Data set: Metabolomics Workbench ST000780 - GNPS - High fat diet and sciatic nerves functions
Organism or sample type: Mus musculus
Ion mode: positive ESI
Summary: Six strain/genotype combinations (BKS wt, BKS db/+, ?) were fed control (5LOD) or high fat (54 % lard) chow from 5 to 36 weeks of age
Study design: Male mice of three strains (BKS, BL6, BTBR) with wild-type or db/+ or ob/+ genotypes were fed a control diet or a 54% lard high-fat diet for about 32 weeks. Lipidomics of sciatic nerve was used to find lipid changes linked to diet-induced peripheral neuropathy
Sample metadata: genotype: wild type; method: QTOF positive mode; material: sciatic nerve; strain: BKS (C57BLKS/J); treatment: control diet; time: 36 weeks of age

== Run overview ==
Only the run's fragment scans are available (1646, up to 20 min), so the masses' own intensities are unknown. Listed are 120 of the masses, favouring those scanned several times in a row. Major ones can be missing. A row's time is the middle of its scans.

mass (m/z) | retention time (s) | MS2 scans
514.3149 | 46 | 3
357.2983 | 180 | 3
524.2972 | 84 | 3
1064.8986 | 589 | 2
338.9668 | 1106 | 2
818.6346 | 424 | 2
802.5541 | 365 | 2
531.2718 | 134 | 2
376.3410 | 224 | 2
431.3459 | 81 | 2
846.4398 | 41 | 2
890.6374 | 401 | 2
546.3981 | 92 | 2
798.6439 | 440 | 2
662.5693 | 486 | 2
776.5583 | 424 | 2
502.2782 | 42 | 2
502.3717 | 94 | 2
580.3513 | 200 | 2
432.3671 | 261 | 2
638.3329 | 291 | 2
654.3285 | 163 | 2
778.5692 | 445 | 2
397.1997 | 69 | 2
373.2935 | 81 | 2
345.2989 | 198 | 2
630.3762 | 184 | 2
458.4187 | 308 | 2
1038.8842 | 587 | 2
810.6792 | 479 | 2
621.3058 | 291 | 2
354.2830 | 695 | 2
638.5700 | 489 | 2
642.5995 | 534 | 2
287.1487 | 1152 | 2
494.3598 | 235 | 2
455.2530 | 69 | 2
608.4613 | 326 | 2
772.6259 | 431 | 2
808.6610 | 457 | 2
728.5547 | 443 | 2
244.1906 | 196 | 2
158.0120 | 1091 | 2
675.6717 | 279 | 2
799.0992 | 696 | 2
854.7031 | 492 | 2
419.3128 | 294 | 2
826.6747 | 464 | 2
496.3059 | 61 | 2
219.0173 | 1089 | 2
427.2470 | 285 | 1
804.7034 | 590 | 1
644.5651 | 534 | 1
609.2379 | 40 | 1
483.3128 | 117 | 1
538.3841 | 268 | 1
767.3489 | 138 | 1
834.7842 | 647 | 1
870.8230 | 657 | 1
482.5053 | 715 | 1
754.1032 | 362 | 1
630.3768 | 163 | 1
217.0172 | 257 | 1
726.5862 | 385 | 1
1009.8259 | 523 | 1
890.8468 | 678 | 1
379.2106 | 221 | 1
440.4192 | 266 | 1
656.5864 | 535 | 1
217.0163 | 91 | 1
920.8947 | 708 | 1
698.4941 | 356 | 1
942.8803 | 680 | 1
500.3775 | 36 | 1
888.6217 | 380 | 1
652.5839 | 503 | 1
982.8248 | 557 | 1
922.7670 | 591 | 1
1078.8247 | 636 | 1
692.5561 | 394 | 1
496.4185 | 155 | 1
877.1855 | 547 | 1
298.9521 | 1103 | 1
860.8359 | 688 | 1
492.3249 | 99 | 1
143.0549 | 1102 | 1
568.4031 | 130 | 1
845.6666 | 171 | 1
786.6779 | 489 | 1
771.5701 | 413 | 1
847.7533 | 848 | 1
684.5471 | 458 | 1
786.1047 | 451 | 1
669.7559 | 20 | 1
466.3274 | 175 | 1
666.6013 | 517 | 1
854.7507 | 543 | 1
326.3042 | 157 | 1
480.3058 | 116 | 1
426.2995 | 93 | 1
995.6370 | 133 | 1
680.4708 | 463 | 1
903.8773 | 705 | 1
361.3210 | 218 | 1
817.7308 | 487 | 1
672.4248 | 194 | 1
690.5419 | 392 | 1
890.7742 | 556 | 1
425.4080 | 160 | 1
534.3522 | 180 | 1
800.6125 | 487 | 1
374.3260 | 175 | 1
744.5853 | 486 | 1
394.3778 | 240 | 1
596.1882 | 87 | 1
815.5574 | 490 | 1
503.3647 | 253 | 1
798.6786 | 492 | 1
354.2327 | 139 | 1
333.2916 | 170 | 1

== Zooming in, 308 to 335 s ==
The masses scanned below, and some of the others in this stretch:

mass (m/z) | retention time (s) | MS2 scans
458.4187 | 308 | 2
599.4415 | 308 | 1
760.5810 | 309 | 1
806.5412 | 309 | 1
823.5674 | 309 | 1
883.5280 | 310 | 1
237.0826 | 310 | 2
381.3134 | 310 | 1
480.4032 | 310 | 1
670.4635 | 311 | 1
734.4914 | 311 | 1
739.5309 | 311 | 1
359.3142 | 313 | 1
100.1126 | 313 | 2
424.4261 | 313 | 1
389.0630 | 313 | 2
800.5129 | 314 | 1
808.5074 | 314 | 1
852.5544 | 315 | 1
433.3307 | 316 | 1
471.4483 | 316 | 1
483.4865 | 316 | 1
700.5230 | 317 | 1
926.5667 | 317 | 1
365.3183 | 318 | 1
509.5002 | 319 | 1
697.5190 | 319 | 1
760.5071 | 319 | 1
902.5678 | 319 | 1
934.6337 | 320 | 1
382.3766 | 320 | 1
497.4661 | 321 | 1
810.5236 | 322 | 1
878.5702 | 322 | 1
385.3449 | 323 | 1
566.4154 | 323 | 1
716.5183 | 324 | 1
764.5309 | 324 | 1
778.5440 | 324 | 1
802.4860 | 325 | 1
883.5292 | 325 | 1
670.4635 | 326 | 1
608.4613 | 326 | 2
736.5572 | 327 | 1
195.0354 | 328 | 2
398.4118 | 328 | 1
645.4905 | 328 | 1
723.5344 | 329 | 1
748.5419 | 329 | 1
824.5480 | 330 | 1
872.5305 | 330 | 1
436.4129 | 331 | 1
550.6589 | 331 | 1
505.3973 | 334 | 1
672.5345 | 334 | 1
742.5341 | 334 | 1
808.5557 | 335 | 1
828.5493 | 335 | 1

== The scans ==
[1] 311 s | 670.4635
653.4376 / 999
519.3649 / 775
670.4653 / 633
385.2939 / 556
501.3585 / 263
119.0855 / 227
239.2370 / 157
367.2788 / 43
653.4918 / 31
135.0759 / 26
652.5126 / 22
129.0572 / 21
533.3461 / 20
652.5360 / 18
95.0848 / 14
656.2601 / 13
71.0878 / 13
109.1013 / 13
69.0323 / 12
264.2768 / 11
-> Ion formula probably C40H64NO7+. Estimated probability 0.62.
Assigned peaks: 119.0855: C9H11+; 239.2370: C16H31O+; 385.2939: C22H41O5+; 501.3585: C31H49O5+ (loss of C9H15NO2); 519.3649: C31H51O6+ (loss of C9H13NO); 653.4376: C40H61O7+ (loss of NH3); 670.4653: C40H64NO7+ (precursor)

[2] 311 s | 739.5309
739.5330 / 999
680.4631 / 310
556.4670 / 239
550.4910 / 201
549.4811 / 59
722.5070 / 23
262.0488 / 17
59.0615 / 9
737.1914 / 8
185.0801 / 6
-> Likely formula C39H77N2O7P ([M+Na]+, ion C39H77N2NaO7P+). Estimated probability 0.96.
Assigned peaks: 680.4631: C36H68NNaO7P+ (loss of C3H9N); 722.5070: C39H74NNaO7P+ (loss of NH3); 739.5330: C39H77N2NaO7P+ (precursor)

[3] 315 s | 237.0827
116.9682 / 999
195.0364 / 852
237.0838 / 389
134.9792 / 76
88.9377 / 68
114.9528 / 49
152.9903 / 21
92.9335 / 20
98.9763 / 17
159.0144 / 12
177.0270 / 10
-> Likely inorganic or metal-containing ion. Estimated probability 0.93.

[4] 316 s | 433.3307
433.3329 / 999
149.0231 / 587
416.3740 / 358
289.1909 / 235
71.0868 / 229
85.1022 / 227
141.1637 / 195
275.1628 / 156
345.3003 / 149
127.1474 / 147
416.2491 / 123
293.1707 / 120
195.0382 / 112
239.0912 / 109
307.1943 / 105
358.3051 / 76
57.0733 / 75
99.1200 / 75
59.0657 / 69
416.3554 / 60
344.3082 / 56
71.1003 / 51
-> Likely formula C27H44O4 ([M+H]+, ion C27H45O4+). Estimated probability 0.93.
Ranked candidates for C27H44O4 [M+H]+: 0.07 2-O-decyl 1-O-nonyl benzene-1,2-dicarboxylate, CCCCCCCCCCOC(=O)c1ccccc1C(=O)OCCCCCCCCC; 0.03 CC(CC(=O)OCC=CCO)C1CCC2C3CCC4CC(O)CCC4(C)C3CCC12C; 0.90 not listed
Assigned peaks: 71.0868: C5H11+; 85.1022: C6H13+; 127.1474: C9H19+; 141.1637: C10H21+; 149.0231: C8H5O3+; 275.1628: C17H23O3+ (loss of C10H22O); 345.3003: C20H41O4+ (loss of C7H4); 433.3329: C27H45O4+ (precursor)

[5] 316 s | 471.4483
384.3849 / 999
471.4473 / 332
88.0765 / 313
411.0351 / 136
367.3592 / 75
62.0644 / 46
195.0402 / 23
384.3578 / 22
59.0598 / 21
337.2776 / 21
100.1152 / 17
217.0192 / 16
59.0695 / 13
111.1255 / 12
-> Candidate ion formulas, none certain: C28H59N2O3+ 0.52. The first would be C28H58N2O3 as [M+H]+. If C28H59N2O3+: assigned ions: 384.3849 C24H50NO2+, 367.3592 C24H47O2+, 88.0765 C4H10NO+.

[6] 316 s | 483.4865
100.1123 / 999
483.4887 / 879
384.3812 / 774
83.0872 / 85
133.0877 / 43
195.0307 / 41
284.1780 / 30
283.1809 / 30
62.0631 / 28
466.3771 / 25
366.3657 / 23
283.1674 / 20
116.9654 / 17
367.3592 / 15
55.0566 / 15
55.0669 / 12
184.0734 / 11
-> Ion formula probably C30H63N2O2+. Estimated probability 0.68.
Assigned peaks: 100.1123: C6H14N+; 384.3812: C24H50NO2+ (loss of C6H13N); 483.4887: C30H63N2O2+ (precursor)

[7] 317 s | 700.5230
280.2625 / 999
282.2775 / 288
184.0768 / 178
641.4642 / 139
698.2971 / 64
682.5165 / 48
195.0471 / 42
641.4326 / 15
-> Ion formula probably C39H75NO7P+.
Assigned peaks: 184.0768: C12H10NO+; 280.2625: C18H34NO+; 282.2775: C18H36NO+; 682.5165: C39H73NO6P+ (loss of H2O)

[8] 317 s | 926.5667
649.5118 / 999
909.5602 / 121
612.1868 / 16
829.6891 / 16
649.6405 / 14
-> Likely formula C49H81O13P ([M+NH4]+, ion C49H85NO13P+). Estimated probability 0.78.

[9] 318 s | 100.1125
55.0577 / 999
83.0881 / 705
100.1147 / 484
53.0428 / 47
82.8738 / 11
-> Composition C6H14N+; not identified further.

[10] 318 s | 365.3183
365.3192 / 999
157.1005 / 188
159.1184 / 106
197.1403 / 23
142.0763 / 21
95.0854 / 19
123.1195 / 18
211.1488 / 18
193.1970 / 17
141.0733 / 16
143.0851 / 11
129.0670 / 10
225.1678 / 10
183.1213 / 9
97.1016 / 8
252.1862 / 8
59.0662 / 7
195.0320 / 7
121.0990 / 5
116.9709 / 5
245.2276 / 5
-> Ion formula probably C27H41+. A better scan would help confirm this. Estimated probability 0.76.
Assigned peaks: 95.0854: C7H11+; 97.1016: C7H13+; 143.0851: C11H11+; 157.1005: C12H13+; 211.1488: C16H19+ (loss of C11H22); 365.3192: C27H41+ (precursor)

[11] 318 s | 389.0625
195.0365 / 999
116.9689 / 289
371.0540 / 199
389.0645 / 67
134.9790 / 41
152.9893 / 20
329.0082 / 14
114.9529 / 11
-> The ion at 195.0365 would be the monomer if this is a proton-bound dimer. Mass differences fit H2O to 371.0540. Candidate ion formulas, none certain: C19H13F3N2O2P+ 0.50.

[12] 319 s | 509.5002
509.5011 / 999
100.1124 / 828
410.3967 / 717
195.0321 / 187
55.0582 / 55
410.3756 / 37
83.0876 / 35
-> Low-mass fragments fit 100.1124 C6H14N+. Candidate ion formulas, none certain: C32H65N2O2+ 0.38.

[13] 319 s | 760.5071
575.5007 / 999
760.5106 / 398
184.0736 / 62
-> Ion formula probably C40H75NO10P+. Estimated probability 0.87.
Assigned peaks: 184.0736: C5H15NO4P+; 575.5007: C37H67O4+ (loss of C3H8NO6P); 760.5106: C40H75NO10P+ (precursor)

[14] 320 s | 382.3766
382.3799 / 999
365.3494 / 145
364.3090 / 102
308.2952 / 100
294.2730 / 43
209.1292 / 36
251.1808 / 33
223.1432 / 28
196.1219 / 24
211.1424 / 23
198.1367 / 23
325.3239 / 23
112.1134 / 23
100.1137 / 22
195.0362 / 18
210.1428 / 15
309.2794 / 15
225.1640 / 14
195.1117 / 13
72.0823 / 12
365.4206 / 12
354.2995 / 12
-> Ion formula probably C23H48N3O+.

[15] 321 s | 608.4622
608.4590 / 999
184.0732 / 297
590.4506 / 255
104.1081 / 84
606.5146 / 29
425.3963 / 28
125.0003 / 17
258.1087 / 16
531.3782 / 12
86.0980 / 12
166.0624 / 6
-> Fragments are those of a lysophosphatidylcholine. Mass fits LPC 24:0, C32H66NO7P, as [M+H]+. Branching and the place of the chain on the backbone are not determined.
Assigned peaks: 104.1081: C5H14NO+; 125.0003: C2H6O4P+; 184.0732: C5H15NO4P+; 258.1087: C8H21NO6P+; 425.3963: C27H53O3+ (loss of C5H14NO4P); 531.3782: C29H56O6P+; 590.4506: C32H65NO6P+ (loss of H2O); 608.4590: C32H67NO7P+ (precursor)

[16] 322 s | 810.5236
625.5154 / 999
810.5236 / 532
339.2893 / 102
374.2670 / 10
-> Composition C44H77NO10P+; not identified further.

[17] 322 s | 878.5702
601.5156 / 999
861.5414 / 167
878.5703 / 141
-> Likely formula C45H81O13P ([M+NH4]+, ion C45H85NO13P+). Estimated probability 0.95.

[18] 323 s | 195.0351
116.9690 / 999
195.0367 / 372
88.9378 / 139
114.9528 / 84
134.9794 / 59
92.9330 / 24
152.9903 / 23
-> Likely inorganic or metal-containing ion. Estimated probability 0.80.

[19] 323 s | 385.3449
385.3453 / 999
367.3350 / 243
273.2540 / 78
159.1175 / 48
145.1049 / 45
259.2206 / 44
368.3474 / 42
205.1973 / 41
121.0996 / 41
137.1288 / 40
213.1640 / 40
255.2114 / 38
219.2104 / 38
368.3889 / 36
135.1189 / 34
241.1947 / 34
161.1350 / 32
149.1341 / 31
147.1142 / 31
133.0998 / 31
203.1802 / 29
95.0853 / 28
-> Composition C27H45O+; not identified further.

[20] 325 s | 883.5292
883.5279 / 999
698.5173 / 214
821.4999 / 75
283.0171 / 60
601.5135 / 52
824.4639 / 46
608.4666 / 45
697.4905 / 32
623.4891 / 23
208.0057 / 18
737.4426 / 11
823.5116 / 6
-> Appears at about the same time as scan 17, and the two masses fit one molecule, C45H81O13P, as [M+NH4]+ there and [M+Na]+ here. The ion is then C45H81NaO13P+.

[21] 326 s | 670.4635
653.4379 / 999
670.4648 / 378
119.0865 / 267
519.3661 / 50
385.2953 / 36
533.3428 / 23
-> Likely formula C40H60O7 ([M+NH4]+, ion C40H64NO7+). Estimated probability 0.79.
Assigned peaks: 119.0865: C9H11+; 519.3661: C31H51O6+ (loss of C9H13NO); 653.4379: C40H61O7+ (loss of NH3); 670.4648: C40H64NO7+ (precursor)

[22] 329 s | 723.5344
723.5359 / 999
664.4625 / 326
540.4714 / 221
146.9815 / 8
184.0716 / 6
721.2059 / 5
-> Tentatively the lipid SM 34:2;O2 (C39H77N2O6P, [M+Na]+). Estimated probability 0.55.
Assigned peaks: 664.4625: C36H68NNaO6P+ (loss of C3H9N); 723.5359: C39H77N2NaO6P+ (precursor)

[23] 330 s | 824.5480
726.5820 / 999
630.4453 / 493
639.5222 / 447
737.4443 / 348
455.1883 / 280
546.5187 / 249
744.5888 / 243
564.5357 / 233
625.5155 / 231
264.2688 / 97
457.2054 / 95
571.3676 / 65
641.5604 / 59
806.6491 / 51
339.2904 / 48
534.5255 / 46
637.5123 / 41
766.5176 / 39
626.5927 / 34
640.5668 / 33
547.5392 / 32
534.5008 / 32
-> Ion formula probably C42H82NO12S+.

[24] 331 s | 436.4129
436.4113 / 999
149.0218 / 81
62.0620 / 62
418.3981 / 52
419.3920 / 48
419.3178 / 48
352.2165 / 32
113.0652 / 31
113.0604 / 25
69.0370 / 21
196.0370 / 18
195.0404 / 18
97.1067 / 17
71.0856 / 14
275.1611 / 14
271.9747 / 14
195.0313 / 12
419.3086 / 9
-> Low-mass fragments fit 113.0604 C6H9O2+, 71.0856 C5H11+.

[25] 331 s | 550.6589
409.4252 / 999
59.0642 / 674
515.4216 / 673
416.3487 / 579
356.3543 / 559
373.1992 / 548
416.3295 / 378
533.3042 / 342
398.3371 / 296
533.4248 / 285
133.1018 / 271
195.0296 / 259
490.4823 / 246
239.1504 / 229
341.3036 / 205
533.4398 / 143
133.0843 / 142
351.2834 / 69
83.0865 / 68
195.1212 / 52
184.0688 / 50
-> Low-mass fragments fit 133.1018 C10H13+, 83.0865 C6H11+.

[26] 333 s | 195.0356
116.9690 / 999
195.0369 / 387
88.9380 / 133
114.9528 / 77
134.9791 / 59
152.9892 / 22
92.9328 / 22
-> Likely inorganic or metal-containing ion. Estimated probability 0.80.

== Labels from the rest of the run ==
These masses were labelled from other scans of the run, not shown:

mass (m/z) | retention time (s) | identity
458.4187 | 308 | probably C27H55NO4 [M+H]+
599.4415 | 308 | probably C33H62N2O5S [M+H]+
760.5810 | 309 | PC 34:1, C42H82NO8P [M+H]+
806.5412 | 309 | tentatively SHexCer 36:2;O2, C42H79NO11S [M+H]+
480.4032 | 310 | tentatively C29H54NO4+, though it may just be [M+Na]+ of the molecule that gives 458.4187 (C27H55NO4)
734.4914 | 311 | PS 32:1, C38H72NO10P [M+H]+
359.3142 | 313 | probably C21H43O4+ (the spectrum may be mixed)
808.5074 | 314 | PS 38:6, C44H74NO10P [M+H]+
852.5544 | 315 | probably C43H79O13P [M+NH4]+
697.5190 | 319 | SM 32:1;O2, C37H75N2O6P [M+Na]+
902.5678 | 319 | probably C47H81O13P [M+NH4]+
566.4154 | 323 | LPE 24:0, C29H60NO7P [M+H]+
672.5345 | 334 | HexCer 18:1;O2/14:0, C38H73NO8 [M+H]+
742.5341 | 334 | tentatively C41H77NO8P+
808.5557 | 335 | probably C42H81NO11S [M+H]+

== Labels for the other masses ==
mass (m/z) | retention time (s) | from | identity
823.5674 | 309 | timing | probably [M+NH4]+ of the molecule that gives 806.5412 (tentatively SHexCer 36:2;O2)
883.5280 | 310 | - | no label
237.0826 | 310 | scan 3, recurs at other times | probably an inorganic or metal-containing ion (perhaps background, or a peak's tail)
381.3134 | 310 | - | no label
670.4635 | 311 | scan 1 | tentatively C40H64NO7+
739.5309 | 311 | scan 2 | probably C39H77N2O7P [M+Na]+
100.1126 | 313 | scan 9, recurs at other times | probably C6H14N+ (perhaps background, or a peak's tail)
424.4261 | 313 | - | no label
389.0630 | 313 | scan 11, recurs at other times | no label (perhaps background, or a peak's tail)
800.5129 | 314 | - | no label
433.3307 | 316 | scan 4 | probably C27H44O4 [M+H]+
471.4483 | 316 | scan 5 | no label
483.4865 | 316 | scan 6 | tentatively C30H63N2O2+
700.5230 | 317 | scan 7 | tentatively C39H75NO7P+
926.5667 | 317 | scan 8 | probably C49H81O13P [M+NH4]+
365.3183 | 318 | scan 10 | tentatively C27H41+
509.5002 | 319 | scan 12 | no label
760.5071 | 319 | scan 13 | tentatively C40H75NO10P+
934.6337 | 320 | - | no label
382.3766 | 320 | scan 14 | tentatively C23H48N3O+
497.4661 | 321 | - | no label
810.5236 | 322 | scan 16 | probably C44H77NO10P+
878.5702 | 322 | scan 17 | probably C45H81O13P [M+NH4]+
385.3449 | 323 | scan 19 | probably C27H45O+
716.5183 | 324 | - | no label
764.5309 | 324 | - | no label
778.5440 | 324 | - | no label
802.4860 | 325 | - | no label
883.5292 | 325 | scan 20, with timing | probably [M+Na]+ of the molecule that gives 878.5702 (C45H81O13P)
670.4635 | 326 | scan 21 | probably C40H60O7 [M+NH4]+
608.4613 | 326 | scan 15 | LPC 24:0, C32H66NO7P [M+H]+
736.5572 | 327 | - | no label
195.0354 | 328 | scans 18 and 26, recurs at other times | probably an inorganic or metal-containing ion (perhaps background, or a peak's tail)
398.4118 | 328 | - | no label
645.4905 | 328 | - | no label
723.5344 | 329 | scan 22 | tentatively SM 34:2;O2, C39H77N2O6P [M+Na]+
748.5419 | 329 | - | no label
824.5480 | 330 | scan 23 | tentatively C42H82NO12S+
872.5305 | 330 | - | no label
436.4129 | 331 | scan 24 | no label
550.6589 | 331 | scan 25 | no label
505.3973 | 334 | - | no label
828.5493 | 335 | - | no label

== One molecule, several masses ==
- At 309 s, 2 masses probably come from one molecule, tentatively SHexCer 36:2;O2 (C42H79NO11S): 806.5412 [M+H]+ and 823.5674 [M+NH4]+.
- At 322 s, 2 masses probably come from one molecule, C45H81O13P: 878.5702 [M+NH4]+ and 883.5292 [M+Na]+.